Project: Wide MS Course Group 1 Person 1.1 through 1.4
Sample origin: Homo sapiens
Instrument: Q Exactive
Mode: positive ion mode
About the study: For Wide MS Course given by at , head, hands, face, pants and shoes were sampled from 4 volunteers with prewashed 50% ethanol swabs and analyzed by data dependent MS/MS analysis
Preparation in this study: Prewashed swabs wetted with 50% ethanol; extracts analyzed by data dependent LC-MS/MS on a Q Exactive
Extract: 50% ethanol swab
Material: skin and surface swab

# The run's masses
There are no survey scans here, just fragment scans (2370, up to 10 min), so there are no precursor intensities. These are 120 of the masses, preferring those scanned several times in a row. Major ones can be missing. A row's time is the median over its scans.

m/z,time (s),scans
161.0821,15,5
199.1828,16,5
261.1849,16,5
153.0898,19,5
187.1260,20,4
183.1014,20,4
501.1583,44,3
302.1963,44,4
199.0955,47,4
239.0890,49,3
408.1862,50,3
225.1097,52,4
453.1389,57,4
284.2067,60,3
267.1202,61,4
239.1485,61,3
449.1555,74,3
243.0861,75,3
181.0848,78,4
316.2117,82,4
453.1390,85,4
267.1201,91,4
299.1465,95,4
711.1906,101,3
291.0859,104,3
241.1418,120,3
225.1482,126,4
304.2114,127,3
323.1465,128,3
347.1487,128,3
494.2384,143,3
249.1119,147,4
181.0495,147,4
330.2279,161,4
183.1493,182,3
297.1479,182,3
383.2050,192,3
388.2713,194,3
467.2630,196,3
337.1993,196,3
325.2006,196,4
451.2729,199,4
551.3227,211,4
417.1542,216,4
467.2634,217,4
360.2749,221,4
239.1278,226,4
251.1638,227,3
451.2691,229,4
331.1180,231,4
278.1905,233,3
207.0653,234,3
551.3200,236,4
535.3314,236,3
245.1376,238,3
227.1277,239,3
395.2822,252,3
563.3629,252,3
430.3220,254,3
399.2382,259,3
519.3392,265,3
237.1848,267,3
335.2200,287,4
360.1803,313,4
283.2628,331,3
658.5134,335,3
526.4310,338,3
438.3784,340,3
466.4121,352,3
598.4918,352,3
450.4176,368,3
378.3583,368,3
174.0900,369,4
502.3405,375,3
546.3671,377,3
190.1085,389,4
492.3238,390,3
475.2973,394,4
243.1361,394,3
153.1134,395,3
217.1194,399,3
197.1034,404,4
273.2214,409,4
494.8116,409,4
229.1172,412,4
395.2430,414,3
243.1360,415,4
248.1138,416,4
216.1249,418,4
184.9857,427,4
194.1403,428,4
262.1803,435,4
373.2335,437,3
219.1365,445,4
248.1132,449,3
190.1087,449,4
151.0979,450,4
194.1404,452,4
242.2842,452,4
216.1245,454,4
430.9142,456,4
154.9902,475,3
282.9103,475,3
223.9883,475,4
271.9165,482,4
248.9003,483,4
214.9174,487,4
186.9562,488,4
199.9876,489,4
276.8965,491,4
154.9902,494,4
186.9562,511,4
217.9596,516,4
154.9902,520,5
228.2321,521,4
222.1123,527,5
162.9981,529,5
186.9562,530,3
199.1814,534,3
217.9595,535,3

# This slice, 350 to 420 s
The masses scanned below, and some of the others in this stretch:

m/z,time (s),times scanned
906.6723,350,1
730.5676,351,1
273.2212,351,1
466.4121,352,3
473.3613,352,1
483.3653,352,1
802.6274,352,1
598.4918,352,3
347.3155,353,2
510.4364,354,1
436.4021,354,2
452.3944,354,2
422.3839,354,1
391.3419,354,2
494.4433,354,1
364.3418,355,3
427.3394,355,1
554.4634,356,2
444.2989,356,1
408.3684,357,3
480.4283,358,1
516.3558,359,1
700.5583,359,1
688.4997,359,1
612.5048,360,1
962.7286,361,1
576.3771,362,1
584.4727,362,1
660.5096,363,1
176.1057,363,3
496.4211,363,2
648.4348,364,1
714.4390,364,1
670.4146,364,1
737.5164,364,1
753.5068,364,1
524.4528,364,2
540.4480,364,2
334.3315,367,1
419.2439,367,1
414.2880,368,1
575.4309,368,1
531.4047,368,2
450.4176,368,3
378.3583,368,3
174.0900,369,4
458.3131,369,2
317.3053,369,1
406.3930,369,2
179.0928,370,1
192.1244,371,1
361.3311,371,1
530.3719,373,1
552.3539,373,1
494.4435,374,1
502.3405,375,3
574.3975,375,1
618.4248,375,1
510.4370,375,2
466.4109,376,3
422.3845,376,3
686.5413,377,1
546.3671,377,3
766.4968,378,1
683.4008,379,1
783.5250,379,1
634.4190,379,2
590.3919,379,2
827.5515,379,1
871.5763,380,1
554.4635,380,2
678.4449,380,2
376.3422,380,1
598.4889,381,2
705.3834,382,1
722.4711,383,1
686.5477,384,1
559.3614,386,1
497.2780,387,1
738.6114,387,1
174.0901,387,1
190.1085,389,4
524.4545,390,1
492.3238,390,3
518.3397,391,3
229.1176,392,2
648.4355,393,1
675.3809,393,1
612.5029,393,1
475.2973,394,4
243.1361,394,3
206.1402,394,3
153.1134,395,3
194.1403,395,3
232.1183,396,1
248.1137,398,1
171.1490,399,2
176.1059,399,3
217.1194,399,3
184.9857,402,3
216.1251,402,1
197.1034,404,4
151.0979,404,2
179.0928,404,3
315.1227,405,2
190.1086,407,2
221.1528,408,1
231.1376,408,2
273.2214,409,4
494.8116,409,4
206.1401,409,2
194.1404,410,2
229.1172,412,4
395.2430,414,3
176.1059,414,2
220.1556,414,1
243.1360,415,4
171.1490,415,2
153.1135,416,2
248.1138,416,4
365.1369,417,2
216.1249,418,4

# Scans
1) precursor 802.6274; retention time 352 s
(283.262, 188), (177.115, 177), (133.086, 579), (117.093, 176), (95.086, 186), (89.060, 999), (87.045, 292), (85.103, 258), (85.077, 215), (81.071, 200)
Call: By mass alone: 133.086 C6H13O3+, 95.086 C7H11+, 89.060 C4H9O2+, 87.045 C4H7O2+, 85.077 C4H9N2+, 81.071 C6H9+. Commonly read as 133.086 (polyethylene glycol unit), 89.060 (polyethylene glycol unit), though other structures fit.

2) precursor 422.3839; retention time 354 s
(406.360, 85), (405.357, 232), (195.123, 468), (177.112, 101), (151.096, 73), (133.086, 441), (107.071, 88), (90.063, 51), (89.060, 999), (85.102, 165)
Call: Tentatively 2-[2-[2-(2-pentadecoxyethoxy)ethoxy]ethoxy]ethanol, CCCCCCCCCCCCCCCOCCOCCOCCOCCO or a related isomer (C23H48O5, [M+NH4]+).
Fragment ions: m/z 85.102 C6H13+; m/z 107.071 C4H11O3+; m/z 151.096 C6H15O4+; m/z 195.123 C8H19O5+; m/z 405.357 C23H49O5+

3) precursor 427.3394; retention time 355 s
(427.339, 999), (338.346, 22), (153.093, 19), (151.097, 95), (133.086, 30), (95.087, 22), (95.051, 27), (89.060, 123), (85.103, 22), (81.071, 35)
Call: Elutes with scan 2, and together they fit one molecule, C23H48O5, as [M+NH4]+ there and [M+Na]+ here. The ion is then C23H48NaO5+.
Fragment ions: m/z 81.071 C6H9+; m/z 151.097 C6H15O4+; m/z 427.339 C23H48NaO5+ (precursor)

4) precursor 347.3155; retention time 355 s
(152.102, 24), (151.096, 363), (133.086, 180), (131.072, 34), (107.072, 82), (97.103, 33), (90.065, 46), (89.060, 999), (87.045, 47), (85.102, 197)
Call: Likely 2-[2-(2-tetradecoxyethoxy)ethoxy]ethanol, CCCCCCCCCCCCCCOCCOCCOCCO or a close isomer (C20H42O4, [M+H]+). Class: Organooxygen compounds.
Fragment ions: m/z 85.102 C6H13+; m/z 87.045 C4H7O2+; m/z 151.096 C6H15O4+

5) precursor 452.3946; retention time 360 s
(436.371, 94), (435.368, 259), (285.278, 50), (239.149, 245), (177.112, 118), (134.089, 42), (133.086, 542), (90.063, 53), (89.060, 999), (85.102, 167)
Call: Tentatively CCCCCCCCCCCCCCOCCOCCOCCOCCOCCO or a related isomer (C24H50O6, [M+NH4]+). Class: Organooxygen compounds.
Fragment ions: m/z 85.102 C6H13+; m/z 239.149 C10H23O6+; m/z 435.368 C24H51O6+

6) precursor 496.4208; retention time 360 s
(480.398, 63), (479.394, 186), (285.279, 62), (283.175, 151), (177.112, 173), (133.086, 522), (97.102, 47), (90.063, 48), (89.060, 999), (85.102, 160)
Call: Tentatively 3,6,9,12,15,18-Hexaoxadotriacontan-1-ol, CCCCCCCCCCCCCCOCCOCCOCCOCCOCCOCCO or a related isomer (C26H54O7, [M+NH4]+).
Fragment ions: m/z 85.102 C6H13+; m/z 97.102 C7H13+; m/z 283.175 C12H27O7+; m/z 479.394 C26H55O7+

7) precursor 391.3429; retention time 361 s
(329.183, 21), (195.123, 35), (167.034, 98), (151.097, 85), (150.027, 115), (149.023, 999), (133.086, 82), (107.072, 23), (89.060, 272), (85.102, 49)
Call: Composition C22H47O5+; not identified further. May be an in-source fragment.

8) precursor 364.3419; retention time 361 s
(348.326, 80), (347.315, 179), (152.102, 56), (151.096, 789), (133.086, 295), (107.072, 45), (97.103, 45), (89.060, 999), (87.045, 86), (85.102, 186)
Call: Appears at about the same time as scan 4, and together they fit one molecule, C20H42O4, as [M+H]+ there and [M+NH4]+ here. Tentatively 2-[2-(2-tetradecoxyethoxy)ethoxy]ethanol, CCCCCCCCCCCCCCOCCOCCOCCO or a related isomer (C20H42O4, [M+NH4]+). Class: Organooxygen compounds.
Fragment ions: m/z 85.102 C6H13+; m/z 87.045 C4H7O2+; m/z 151.096 C6H15O4+; m/z 347.315 C20H43O4+

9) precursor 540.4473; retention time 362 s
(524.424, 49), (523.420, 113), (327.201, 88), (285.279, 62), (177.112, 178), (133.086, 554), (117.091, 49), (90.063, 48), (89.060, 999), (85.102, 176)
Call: Tentatively CCCCCCCCCCCCCCOCCOCCOCCOCCOCCOCCOCCO or a related isomer (C28H58O8, [M+NH4]+). Class: Organooxygen compounds.
Fragment ions: m/z 85.102 C6H13+; m/z 117.091 C6H13O2+; m/z 285.279 C18H37O2+; m/z 327.201 C14H31O8+; m/z 523.420 C28H59O8+

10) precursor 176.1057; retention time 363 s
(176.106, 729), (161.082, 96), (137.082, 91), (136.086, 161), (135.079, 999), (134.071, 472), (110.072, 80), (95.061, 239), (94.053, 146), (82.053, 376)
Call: By mass alone: 161.082 C8H9N4+, 137.082 C6H9N4+, 134.071 C7H8N3+, 110.072 C5H8N3+.

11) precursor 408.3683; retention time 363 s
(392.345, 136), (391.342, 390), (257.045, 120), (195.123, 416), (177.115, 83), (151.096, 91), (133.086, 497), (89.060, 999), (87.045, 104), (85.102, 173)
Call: Tentatively 2-[2-[2-(2-tetradecoxyethoxy)ethoxy]ethoxy]ethanol, CCCCCCCCCCCCCCOCCOCCOCCOCCO or a related isomer (C22H46O5, [M+NH4]+). Class: Organooxygen compounds.
Fragment ions: m/z 85.102 C6H13+; m/z 87.045 C4H7O2+; m/z 151.096 C6H15O4+; m/z 195.123 C8H19O5+; m/z 391.342 C22H47O5+

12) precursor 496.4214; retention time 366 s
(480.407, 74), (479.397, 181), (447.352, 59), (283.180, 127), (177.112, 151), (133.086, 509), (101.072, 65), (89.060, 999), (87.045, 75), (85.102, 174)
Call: C26H58NO7+; most likely C26H54O7 as [M+NH4]+. No structure assigned. A better scan would help confirm this.
Structure candidates for C26H54O7 [M+NH4]+, most likely first: 3,6,9,12,15,18-Hexaoxadotriacontan-1-ol, CCCCCCCCCCCCCCOCCOCCOCCOCCOCCOCCO: 0.28; CCCCCCCCCCCCC(C)OCCOCCOCCOCCOCCOCCO (in silico): 0.05; other: 0.67
Fragment ions: m/z 85.102 C6H13+

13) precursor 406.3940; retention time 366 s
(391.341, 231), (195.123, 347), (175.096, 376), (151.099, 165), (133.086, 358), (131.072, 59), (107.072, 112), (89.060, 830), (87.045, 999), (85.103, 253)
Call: By mass alone: 133.086 C6H13O3+, 89.060 C4H9O2+, 87.045 C4H7O2+. Commonly read as 133.086 (polyethylene glycol unit), 89.060 (polyethylene glycol unit), though other structures fit.

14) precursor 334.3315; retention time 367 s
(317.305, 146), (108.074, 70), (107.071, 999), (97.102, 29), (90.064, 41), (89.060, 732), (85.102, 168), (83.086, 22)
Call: Tentatively 2-(2-pentadecoxyethoxy)ethanol, CCCCCCCCCCCCCCCOCCOCCO or a related isomer (C19H40O3, [M+NH4]+).
Structure candidates for C19H40O3 [M+NH4]+, most likely first: 2-(2-pentadecoxyethoxy)ethanol, CCCCCCCCCCCCCCCOCCOCCO: 0.30; CC(C)CCCCCCCCCCCCOCCOCCO (in silico): 0.06; 2-[2-(3,7,11-trimethyldodecoxy)ethoxy]ethanol, CC(C)CCCC(C)CCCC(C)CCOCCOCCO: 0.03; other: 0.61
Fragment ions: m/z 85.102 C6H13+; m/z 107.071 C4H11O3+; m/z 317.305 C19H41O3+

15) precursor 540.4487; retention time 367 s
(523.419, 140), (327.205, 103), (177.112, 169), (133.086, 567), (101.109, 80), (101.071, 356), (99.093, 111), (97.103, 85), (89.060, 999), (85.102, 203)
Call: C28H62NO8+; most likely C28H58O8 as [M+NH4]+. No structure assigned.
Structure candidates for C28H58O8 [M+NH4]+, most likely first: CCCCCCCCCCCCCCOCCOCCOCCOCCOCCOCCOCCO: 0.35; other: 0.65
Fragment ions: m/z 85.102 C6H13+; m/z 523.419 C28H59O8+

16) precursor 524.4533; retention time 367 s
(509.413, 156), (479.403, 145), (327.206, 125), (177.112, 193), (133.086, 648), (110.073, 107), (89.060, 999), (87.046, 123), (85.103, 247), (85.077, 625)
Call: C28H62NO7+; most likely C28H58O7 as [M+NH4]+. No structure assigned.
Structure candidates for C28H58O7 [M+NH4]+, most likely first: CCCCCCCCCCCCCCCCOCCOCCOCCOCCOCCOCCO: 0.50; other: 0.50

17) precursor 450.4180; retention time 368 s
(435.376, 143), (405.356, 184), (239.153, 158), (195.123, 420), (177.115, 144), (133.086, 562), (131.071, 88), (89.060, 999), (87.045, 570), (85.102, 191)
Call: By mass alone: 133.086 C6H13O3+, 89.060 C4H9O2+, 87.045 C4H7O2+, 85.102 C6H13+. Commonly read as 133.086 (polyethylene glycol unit), 89.060 (polyethylene glycol unit), though other structures fit.

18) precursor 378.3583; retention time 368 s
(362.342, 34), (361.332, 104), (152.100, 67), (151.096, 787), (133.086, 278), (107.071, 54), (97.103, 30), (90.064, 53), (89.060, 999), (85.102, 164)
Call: Tentatively 2-[2-(2-pentadecoxyethoxy)ethoxy]ethanol, CCCCCCCCCCCCCCCOCCOCCOCCO or a related isomer (C21H44O4, [M+NH4]+). Class: Organooxygen compounds.
Fragment ions: m/z 85.102 C6H13+; m/z 107.071 C4H11O3+; m/z 151.096 C6H15O4+; m/z 361.332 C21H45O4+

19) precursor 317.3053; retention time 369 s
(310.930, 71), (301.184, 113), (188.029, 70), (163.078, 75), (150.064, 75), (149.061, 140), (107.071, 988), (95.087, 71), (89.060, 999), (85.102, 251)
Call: Appears at about the same time as scan 14, and together they fit one molecule, C19H40O3, as [M+NH4]+ there and [M+H]+ here. The ion is then C19H41O3+.
Fragment ions: m/z 107.071 C4H11O3+

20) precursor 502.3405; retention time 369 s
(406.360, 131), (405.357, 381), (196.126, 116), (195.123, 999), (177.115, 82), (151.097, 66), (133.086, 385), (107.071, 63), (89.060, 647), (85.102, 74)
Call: Tentatively CCCCCCCCCCCCCCCOCCOCCOCCOCCOS(=O)(=O)O or a related isomer (C23H48O8S, [M+NH4]+). Class: Organic sulfuric acids and derivatives.
Fragment ions: m/z 85.102 C6H13+; m/z 89.060 C4H9O2+; m/z 107.071 C4H11O3+; m/z 133.086 C6H13O3+; m/z 151.097 C6H15O4+; m/z 195.123 C8H19O5+; m/z 405.357 C23H49O5+

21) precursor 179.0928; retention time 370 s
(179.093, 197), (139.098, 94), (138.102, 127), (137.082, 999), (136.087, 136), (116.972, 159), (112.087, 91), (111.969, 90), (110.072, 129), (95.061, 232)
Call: C8H11N4O+; most likely C8H10N4O as [M+H]+. No structure assigned.
Fragment ions: m/z 95.061 C5H7N2+; m/z 110.072 C5H8N3+; m/z 112.087 C5H10N3+; m/z 136.087 C7H10N3+; m/z 137.082 C6H9N4+; m/z 179.093 C8H11N4O+ (precursor)

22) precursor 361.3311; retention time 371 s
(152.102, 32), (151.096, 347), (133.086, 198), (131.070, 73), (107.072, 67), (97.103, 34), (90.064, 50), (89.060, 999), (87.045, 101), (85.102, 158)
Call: Comes out with scan 18, and together they fit one molecule, C21H44O4, as [M+NH4]+ there and [M+H]+ here. Tentatively 2-[2-(2-pentadecoxyethoxy)ethoxy]ethanol, CCCCCCCCCCCCCCCOCCOCCOCCO or a related isomer (C21H44O4, [M+H]+). Class: Organooxygen compounds.
Fragment ions: m/z 85.102 C6H13+; m/z 131.070 C6H11O3+; m/z 151.096 C6H15O4+

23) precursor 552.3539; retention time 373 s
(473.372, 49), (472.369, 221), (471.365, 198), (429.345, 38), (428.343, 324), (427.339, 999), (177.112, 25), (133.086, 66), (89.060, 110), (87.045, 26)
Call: By mass alone: 133.086 C6H13O3+, 89.060 C4H9O2+.

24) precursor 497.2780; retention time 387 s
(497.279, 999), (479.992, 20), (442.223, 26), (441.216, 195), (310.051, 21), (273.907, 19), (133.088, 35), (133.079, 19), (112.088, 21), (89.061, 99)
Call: C28H43NaO4P+; most likely C28H43O4P as [M+Na]+. No structure assigned. This ion alone may not settle the call.
Fragment ions: m/z 441.216 C24H35NaO4P+; m/z 442.223 C24H36NaO4P+•; m/z 497.279 C28H43NaO4P+ (precursor)

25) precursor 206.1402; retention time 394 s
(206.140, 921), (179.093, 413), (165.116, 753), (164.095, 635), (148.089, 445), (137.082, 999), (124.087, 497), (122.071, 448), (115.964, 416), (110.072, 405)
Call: Best ion formula, uncertain: C10H16N5+.

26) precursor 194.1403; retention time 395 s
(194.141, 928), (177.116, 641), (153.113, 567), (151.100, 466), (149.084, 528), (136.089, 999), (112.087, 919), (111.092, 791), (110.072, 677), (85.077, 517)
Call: Composition C9H16N5+; not identified further. A better scan would help confirm this.

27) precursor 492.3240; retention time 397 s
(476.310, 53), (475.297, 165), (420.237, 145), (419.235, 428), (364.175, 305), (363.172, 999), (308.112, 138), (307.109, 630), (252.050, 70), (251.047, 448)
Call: Elutes with scan 24, and the two masses fit one molecule, C28H43O4P, as [M+Na]+ there and [M+NH4]+ here. Tentatively bis(2,4-ditert-butylphenyl) hydrogen phosphate, CC(C)(C)c1ccc(OP(=O)(O)Oc2ccc(C(C)(C)C)cc2C(C)(C)C)c(C(C)(C)C)c1 (C28H43O4P, [M+NH4]+).
Structure candidates for C28H43O4P [M+NH4]+, most likely first: bis(2,4-ditert-butylphenyl) hydrogen phosphate, CC(C)(C)c1ccc(OP(=O)(O)Oc2ccc(C(C)(C)C)cc2C(C)(C)C)c(C(C)(C)C)c1: 0.63; bis(2,6-ditert-butylphenyl) hydrogen phosphate, CC(C)(C)c1cccc(C(C)(C)C)c1OP(=O)(O)Oc1c(C(C)(C)C)cccc1C(C)(C)C: 0.04; bis(3,5-ditert-butylphenyl) hydrogen phosphate, CC(C)(C)c1cc(OP(=O)(O)Oc2cc(C(C)(C)C)cc(C(C)(C)C)c2)cc(C(C)(C)C)c1: 0.03; other: 0.30
Fragment ions: m/z 251.047 C12H12O4P+; m/z 307.109 C16H20O4P+; m/z 363.172 C20H28O4P+; m/z 419.235 C24H36O4P+; m/z 475.297 C28H44O4P+

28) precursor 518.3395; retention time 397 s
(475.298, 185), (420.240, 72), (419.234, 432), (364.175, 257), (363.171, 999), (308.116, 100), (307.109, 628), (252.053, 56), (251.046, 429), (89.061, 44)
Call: Best ion formula, uncertain: C30H49NO4P+.
Fragment ions: m/z 251.046 C12H12O4P+; m/z 307.109 C16H20O4P+; m/z 363.171 C20H28O4P+; m/z 419.234 C24H36O4P+; m/z 475.298 C28H44O4P+

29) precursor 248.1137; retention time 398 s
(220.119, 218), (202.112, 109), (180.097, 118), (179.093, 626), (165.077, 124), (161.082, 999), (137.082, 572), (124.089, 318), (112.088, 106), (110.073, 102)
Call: Candidate ion formulas, none certain: C11H14N5O2+ 0.56. If right, neutral C11H13N5O2, [M+H]+. If C11H14N5O2+: assigned product ions: 220.119 C10H14N5O+, 179.093 C8H11N4O+, 165.077 C7H9N4O+, 161.082 C8H9N4+, 137.082 C6H9N4+. Mass differences fit CO to 220.119.

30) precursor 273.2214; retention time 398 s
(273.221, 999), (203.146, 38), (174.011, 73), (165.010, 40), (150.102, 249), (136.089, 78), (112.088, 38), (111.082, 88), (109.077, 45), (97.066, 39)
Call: Best ion formula, uncertain: C19H29O+. A better scan would help confirm this.

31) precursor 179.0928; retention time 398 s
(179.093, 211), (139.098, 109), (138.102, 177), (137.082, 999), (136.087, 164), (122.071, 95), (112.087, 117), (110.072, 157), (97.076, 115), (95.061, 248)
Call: C8H11N4O+; most likely C8H10N4O as [M+H]+. No structure assigned.
Fragment ions: m/z 95.061 C5H7N2+; m/z 97.076 C5H9N2+; m/z 110.072 C5H8N3+; m/z 112.087 C5H10N3+; m/z 122.071 C6H8N3+; m/z 136.087 C7H10N3+; m/z 137.082 C6H9N4+; m/z 179.093 C8H11N4O+ (precursor)

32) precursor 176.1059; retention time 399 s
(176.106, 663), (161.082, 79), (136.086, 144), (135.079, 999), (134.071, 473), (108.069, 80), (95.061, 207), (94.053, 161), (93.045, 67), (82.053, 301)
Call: By mass alone: 161.082 C8H9N4+, 134.071 C7H8N3+.

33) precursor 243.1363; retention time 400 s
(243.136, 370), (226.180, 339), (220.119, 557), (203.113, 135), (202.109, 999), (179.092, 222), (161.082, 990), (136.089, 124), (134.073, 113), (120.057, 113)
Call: Best ion formula, uncertain: C12H15N6+. This ion alone may not settle the call.
Fragment ions: m/z 161.082 C8H9N4+; m/z 202.109 C10H12N5+; m/z 243.136 C12H15N6+ (precursor)

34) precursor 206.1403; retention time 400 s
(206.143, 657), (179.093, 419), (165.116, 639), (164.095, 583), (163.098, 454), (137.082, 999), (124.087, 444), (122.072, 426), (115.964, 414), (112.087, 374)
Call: By mass alone: 163.098 C8H11N4+, 137.082 C6H9N4+, 124.087 C6H10N3+, 122.072 C6H8N3+, 112.087 C5H10N3+.

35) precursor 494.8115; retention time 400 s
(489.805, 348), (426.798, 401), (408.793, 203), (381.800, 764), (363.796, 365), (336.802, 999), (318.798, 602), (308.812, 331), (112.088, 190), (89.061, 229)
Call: Reads as inorganic or metal-containing ion.

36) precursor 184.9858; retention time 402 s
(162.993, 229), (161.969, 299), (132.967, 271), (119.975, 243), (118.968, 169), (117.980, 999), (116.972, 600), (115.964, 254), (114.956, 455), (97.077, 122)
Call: Reads as inorganic or metal-containing ion.

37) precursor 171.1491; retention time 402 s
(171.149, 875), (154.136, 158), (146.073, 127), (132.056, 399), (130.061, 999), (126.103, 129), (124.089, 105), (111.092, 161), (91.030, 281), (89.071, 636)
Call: Best ion formula, uncertain: C9H19N2O+. A better scan would help confirm this.

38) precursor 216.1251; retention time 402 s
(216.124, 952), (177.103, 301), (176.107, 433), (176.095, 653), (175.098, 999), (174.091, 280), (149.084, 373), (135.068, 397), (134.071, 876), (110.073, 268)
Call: Best ion formula, uncertain: C11H14N5+. The call may need more than this one scan.

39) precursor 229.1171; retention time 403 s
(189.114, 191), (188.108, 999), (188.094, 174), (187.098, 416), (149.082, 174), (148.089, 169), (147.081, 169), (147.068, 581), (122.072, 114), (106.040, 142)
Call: By mass alone: 149.082 C7H9N4+, 122.072 C6H8N3+, 106.040 C5H4N3+.

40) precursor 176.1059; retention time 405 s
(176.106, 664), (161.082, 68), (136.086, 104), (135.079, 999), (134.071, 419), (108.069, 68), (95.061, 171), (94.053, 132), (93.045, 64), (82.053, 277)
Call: By mass alone: 161.082 C8H9N4+, 134.071 C7H8N3+.

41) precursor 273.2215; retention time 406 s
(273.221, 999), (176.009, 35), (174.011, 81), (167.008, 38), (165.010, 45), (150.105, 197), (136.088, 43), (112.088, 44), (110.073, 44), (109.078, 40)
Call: Best ion formula, uncertain: C19H29O+. A better scan would help confirm this.

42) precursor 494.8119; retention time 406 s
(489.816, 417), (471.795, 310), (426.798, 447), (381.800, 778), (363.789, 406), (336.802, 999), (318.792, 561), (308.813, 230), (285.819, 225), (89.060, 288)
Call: Reads as inorganic or metal-containing ion.

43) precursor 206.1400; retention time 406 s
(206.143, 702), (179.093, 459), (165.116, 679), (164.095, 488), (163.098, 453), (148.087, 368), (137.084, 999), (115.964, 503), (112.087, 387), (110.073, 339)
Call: By mass alone: 163.098 C8H11N4+, 148.087 C8H10N3+, 112.087 C5H10N3+.

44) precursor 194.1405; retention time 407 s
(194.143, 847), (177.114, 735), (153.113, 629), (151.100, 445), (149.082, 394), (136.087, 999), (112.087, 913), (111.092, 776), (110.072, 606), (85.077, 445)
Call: Mass differences fit NH3 to 177.114, C2H7N to 149.082. By mass alone: 153.113 C7H13N4+, 149.082 C7H9N4+, 136.087 C7H10N3+, 112.087 C5H10N3+, 111.092 C6H11N2+, 110.072 C5H8N3+, 85.077 C4H9N2+. Commonly read as 110.072 (histidine immonium), though other structures fit.

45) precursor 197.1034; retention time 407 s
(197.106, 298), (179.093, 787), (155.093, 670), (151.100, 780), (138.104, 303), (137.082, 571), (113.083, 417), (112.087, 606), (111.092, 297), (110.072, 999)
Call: C8H13N4O2+; most likely C8H12N4O2 as [M+H]+. No structure assigned.
Structure candidates for C8H12N4O2 [M+H]+, most likely first: 2-acetamido-3-(1H-imidazol-5-yl)propanamide, CC(=O)NC(Cc1cnc[nH]1)C(N)=O: 0.09; N-acetyl-2-amino-3-(1H-imidazol-5-yl)propanamide, CC(=O)NC(=O)C(N)Cc1cnc[nH]1: 0.06; CC(=N)NC(Cc1cnc[nH]1)C(=O)O (in silico): 0.03; other: 0.82
Fragment ions: m/z 110.072 C5H8N3+; m/z 111.092 C6H11N2+; m/z 112.087 C5H10N3+; m/z 113.083 C4H9N4+; m/z 137.082 C6H9N4+; m/z 155.093 C6H11N4O+; m/z 179.093 C8H11N4O+

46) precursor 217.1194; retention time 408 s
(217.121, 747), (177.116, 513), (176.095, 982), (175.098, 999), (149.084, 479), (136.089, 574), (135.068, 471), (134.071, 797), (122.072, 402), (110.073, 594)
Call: Best ion formula, uncertain: C10H13N6+. A better scan would help confirm this. Much of the strong signal is not assigned to this ion.

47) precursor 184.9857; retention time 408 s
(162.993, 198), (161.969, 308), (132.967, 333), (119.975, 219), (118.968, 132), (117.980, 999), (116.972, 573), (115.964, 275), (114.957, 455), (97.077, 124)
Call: Reads as inorganic or metal-containing ion.

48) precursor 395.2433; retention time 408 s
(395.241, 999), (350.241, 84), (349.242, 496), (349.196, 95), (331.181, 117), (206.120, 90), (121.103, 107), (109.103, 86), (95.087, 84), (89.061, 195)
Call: Best ion formula, uncertain: C22H35O6+. A better scan would help confirm this.

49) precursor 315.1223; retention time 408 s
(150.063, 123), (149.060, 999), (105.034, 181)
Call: Likely Diethylene glycol dibenzoate, O=C(OCCOCCOC(=O)c1ccccc1)c1ccccc1 or a close isomer (C18H18O5, [M+H]+).
Structure candidates for C18H18O5 [M+H]+, most likely first: Diethylene glycol dibenzoate, O=C(OCCOCCOC(=O)c1ccccc1)c1ccccc1: 0.42; other: 0.58
Fragment ions: m/z 105.034 C7H5O+; m/z 149.060 C9H9O2+

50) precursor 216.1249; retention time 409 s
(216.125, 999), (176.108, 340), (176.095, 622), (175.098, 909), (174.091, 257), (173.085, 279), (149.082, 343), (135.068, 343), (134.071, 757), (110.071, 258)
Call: Best ion formula, uncertain: C11H14N5+. The call may need more than this one scan.

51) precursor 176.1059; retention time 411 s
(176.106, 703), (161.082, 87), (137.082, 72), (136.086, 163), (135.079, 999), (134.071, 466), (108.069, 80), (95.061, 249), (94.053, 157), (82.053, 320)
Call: By mass alone: 161.082 C8H9N4+, 137.082 C6H9N4+, 134.071 C7H8N3+.

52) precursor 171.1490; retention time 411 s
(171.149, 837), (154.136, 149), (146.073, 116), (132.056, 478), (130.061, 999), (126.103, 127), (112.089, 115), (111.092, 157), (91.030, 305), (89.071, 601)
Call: Best ion formula, uncertain: C9H19N2O+. A better scan would help confirm this.

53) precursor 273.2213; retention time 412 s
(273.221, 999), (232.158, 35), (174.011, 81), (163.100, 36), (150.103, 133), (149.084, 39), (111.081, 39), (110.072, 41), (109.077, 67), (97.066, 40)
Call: Best ion formula, uncertain: C19H29O+. A better scan would help confirm this.

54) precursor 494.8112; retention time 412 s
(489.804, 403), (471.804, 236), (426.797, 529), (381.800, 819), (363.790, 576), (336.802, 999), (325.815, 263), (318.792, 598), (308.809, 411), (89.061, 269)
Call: Reads as inorganic or metal-containing ion.

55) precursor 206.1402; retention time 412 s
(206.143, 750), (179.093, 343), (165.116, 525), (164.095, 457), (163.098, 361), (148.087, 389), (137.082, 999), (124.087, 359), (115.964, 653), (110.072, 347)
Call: By mass alone: 148.087 C8H10N3+, 137.082 C6H9N4+, 124.087 C6H10N3+, 110.072 C5H8N3+. Commonly read as 110.072 (histidine immonium), though other structures fit.

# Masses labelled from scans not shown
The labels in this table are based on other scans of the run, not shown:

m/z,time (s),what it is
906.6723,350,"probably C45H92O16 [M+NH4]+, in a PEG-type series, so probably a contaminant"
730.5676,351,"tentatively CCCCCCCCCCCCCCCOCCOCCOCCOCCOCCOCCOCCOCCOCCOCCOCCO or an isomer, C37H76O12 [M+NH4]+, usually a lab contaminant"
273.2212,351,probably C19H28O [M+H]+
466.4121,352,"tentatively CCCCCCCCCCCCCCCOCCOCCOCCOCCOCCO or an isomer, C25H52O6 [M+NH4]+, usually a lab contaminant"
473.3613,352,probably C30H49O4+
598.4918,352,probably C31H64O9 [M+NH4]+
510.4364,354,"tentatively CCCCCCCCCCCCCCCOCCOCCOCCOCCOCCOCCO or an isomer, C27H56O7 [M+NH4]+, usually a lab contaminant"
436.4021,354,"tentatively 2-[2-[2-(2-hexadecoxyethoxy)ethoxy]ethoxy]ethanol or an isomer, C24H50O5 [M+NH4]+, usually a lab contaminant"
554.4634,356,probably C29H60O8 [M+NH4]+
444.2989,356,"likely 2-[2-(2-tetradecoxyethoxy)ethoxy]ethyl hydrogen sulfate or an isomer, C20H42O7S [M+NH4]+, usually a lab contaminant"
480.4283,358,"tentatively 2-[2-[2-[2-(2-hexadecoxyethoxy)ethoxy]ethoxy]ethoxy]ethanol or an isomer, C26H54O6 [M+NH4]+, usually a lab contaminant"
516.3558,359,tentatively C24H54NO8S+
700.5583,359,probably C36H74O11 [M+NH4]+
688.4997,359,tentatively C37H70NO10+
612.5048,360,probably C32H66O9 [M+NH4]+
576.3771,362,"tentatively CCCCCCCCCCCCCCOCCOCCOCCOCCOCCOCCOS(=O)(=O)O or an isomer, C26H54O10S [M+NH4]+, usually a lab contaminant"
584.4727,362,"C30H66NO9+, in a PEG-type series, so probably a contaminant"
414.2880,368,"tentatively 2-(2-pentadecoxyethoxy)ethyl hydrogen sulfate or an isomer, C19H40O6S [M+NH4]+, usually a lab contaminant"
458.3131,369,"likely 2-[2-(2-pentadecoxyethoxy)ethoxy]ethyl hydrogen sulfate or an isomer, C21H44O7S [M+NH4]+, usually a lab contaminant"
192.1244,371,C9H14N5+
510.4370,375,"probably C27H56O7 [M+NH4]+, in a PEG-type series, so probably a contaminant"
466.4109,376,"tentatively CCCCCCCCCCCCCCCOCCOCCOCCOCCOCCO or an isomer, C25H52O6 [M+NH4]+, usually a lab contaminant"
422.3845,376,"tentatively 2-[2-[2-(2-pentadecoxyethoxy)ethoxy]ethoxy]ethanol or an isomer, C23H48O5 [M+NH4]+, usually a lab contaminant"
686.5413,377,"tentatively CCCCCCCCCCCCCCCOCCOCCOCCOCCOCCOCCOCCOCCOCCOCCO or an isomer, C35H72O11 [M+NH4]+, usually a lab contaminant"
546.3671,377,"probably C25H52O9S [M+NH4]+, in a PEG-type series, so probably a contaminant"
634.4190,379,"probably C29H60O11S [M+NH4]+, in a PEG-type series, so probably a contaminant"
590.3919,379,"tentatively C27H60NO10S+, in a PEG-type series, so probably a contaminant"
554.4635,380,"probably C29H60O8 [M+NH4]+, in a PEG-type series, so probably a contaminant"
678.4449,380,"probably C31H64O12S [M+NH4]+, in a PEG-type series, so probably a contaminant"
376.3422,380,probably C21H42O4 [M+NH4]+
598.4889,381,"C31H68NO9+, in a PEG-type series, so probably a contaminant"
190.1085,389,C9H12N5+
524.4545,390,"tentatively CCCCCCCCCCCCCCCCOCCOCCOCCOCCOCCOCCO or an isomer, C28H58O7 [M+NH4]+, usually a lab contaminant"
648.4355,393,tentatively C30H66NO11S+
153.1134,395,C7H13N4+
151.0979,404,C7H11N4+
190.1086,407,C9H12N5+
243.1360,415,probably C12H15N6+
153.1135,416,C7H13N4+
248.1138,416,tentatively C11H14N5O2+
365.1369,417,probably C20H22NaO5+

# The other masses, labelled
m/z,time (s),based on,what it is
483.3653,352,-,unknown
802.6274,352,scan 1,unknown
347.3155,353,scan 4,"likely 2-[2-(2-tetradecoxyethoxy)ethoxy]ethanol or an isomer, C20H42O4 [M+H]+, usually a lab contaminant"
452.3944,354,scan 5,"tentatively CCCCCCCCCCCCCCOCCOCCOCCOCCOCCO or an isomer, C24H50O6 [M+NH4]+, usually a lab contaminant"
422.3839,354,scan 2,"tentatively 2-[2-[2-(2-pentadecoxyethoxy)ethoxy]ethoxy]ethanol or an isomer, C23H48O5 [M+NH4]+, usually a lab contaminant"
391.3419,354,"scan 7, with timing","probably [M+H]+ of the molecule that gives 408.3684 (C22H46O5), usually a lab contaminant"
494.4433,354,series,"likely an ethoxylated polymer, in a series 44.026 Da apart in neutral mass"
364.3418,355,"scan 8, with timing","probably [M+NH4]+ of the molecule that gives 347.3155 (likely 2-[2-(2-tetradecoxyethoxy)ethoxy]ethanol or an isomer), usually a lab contaminant"
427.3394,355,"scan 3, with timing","probably [M+Na]+ of the molecule that gives 422.3839 (C23H48O5), usually a lab contaminant"
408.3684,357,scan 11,"tentatively 2-[2-[2-(2-tetradecoxyethoxy)ethoxy]ethoxy]ethanol or an isomer, C22H46O5 [M+NH4]+, usually a lab contaminant"
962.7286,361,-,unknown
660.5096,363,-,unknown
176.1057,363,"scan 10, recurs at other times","unknown (perhaps background, or a peak's tail)"
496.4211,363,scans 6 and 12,"tentatively 3,6,9,12,15,18-Hexaoxadotriacontan-1-ol or an isomer, C26H54O7 [M+NH4]+, usually a lab contaminant"
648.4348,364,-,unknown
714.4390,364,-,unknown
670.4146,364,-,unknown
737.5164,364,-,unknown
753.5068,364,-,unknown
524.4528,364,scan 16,probably C28H58O7 [M+NH4]+
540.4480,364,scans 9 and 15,"tentatively CCCCCCCCCCCCCCOCCOCCOCCOCCOCCOCCOCCO or an isomer, C28H58O8 [M+NH4]+, usually a lab contaminant"
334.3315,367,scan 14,"tentatively 2-(2-pentadecoxyethoxy)ethanol or an isomer, C19H40O3 [M+NH4]+, usually a lab contaminant"
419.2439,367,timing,"probably [M+Na]+ of the molecule that gives 414.2880 (C19H40O6S), usually a lab contaminant"
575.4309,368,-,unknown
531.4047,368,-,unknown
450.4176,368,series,"likely an ethoxylated polymer, in a series 44.026 Da apart in neutral mass"
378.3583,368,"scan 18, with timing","probably [M+NH4]+ of the molecule that gives 361.3311 (tentatively 2-[2-(2-pentadecoxyethoxy)ethoxy]ethanol or an isomer), usually a lab contaminant"
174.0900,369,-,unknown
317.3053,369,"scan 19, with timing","probably [M+H]+ of the molecule that gives 334.3315 (tentatively 2-(2-pentadecoxyethoxy)ethanol or an isomer), usually a lab contaminant"
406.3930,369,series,"likely an ethoxylated polymer, in a series 44.026 Da apart in neutral mass"
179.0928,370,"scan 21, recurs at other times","probably C8H10N4O [M+H]+ (perhaps background, or a peak's tail)"
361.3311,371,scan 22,"tentatively 2-[2-(2-pentadecoxyethoxy)ethoxy]ethanol or an isomer, C21H44O4 [M+H]+, usually a lab contaminant"
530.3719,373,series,"likely an ethoxylated polymer, in a series 44.026 Da apart in neutral mass"
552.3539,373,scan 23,unknown
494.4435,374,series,"likely an ethoxylated polymer, in a series 44.026 Da apart in neutral mass"
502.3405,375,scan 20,"tentatively CCCCCCCCCCCCCCCOCCOCCOCCOCCOS(=O)(=O)O or an isomer, C23H48O8S [M+NH4]+, usually a lab contaminant"
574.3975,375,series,"likely an ethoxylated polymer, in a series 44.026 Da apart in neutral mass"
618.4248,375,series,"likely an ethoxylated polymer, in a series 44.026 Da apart in neutral mass"
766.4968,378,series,"likely an ethoxylated polymer, in a series 44.026 Da apart in neutral mass"
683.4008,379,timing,"probably [M+Na]+ of the molecule that gives 678.4449 (C31H64O12S), in a PEG-type series, so probably a contaminant"
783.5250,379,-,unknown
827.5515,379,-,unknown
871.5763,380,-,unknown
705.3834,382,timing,"probably [M+2Na-H]+ of the molecule that gives 678.4449 (C31H64O12S), in a PEG-type series, so probably a contaminant"
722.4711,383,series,"likely an ethoxylated polymer, in a series 44.026 Da apart in neutral mass"
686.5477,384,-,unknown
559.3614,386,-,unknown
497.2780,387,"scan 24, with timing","probably [M+Na]+ of the molecule that gives 492.3238 (C28H43O4P), usually a lab contaminant"
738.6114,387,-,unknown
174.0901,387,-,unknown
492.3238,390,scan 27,"tentatively bis(2,4-ditert-butylphenyl) hydrogen phosphate, C28H43O4P [M+NH4]+, usually a lab contaminant"
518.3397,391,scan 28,tentatively C30H49NO4P+
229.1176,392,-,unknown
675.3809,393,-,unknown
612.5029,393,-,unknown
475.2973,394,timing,"probably [M+H]+ of the molecule that gives 492.3238 (C28H43O4P), usually a lab contaminant"
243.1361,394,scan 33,tentatively C12H15N6+
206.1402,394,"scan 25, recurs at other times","tentatively C10H16N5+ (perhaps background, or a peak's tail)"
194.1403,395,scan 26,probably C9H16N5+
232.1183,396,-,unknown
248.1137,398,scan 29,unknown
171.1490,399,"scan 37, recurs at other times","tentatively C9H19N2O+ (perhaps background, or a peak's tail)"
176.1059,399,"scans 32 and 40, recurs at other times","unknown (perhaps background, or a peak's tail)"
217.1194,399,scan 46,tentatively C10H13N6+ (the spectrum may be mixed)
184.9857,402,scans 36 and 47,probably an inorganic or metal-containing ion
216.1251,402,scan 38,tentatively C11H14N5+
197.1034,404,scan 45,probably C8H12N4O2 [M+H]+
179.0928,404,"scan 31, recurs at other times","probably C8H10N4O [M+H]+ (perhaps background, or a peak's tail)"
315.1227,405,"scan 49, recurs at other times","likely Diethylene glycol dibenzoate or an isomer, C18H18O5 [M+H]+, usually a lab contaminant (perhaps background, or a peak's tail)"
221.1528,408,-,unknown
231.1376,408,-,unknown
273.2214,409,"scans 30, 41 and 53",tentatively C19H29O+
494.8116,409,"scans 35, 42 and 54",probably an inorganic or metal-containing ion
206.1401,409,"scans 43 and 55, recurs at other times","unknown (perhaps background, or a peak's tail)"
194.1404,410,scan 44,unknown
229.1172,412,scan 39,unknown
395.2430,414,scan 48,tentatively C22H35O6+
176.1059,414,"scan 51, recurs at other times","unknown (perhaps background, or a peak's tail)"
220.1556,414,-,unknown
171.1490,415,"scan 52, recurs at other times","tentatively C9H19N2O+ (perhaps background, or a peak's tail)"
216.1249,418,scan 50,tentatively C11H14N5+

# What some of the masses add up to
- At 353 s, 2 masses probably come from one molecule, likely 2-[2-(2-tetradecoxyethoxy)ethoxy]ethanol or an isomer (C20H42O4), usually a lab contaminant: 347.3155 [M+H]+ and 364.3418 [M+NH4]+.
- At 354 s, 2 masses probably come from one molecule, tentatively 2-[2-[2-(2-pentadecoxyethoxy)ethoxy]ethoxy]ethanol or an isomer (C23H48O5), usually a lab contaminant: 422.3839 [M+NH4]+ and 427.3394 [M+Na]+.
- At 357 s, 2 masses probably come from one molecule, tentatively 2-[2-[2-(2-tetradecoxyethoxy)ethoxy]ethoxy]ethanol or an isomer (C22H46O5), usually a lab contaminant: 408.3684 [M+NH4]+ and 391.3419 [M+H]+.
- At 367 s, 2 masses probably come from one molecule, tentatively 2-(2-pentadecoxyethoxy)ethanol or an isomer (C19H40O3), usually a lab contaminant: 334.3315 [M+NH4]+ and 317.3053 [M+H]+.
- At 368 s, 2 masses probably come from one molecule, tentatively 2-(2-pentadecoxyethoxy)ethyl hydrogen sulfate or an isomer (C19H40O6S), usually a lab contaminant: 414.2880 [M+NH4]+ and 419.2439 [M+Na]+.
- At 371 s, 2 masses probably come from one molecule, tentatively 2-[2-(2-pentadecoxyethoxy)ethoxy]ethanol or an isomer (C21H44O4), usually a lab contaminant: 361.3311 [M+H]+ and 378.3583 [M+NH4]+.
- At 380 s, 3 masses probably come from one molecule, C31H64O12S, in a PEG-type series, so probably a contaminant: 678.4449 [M+NH4]+, 683.4008 [M+Na]+ and 705.3834 [M+2Na-H]+.
- At 390 s, 3 masses probably come from one molecule, tentatively bis(2,4-ditert-butylphenyl) hydrogen phosphate (C28H43O4P), usually a lab contaminant: 492.3238 [M+NH4]+, 475.2973 [M+H]+ and 497.2780 [M+Na]+.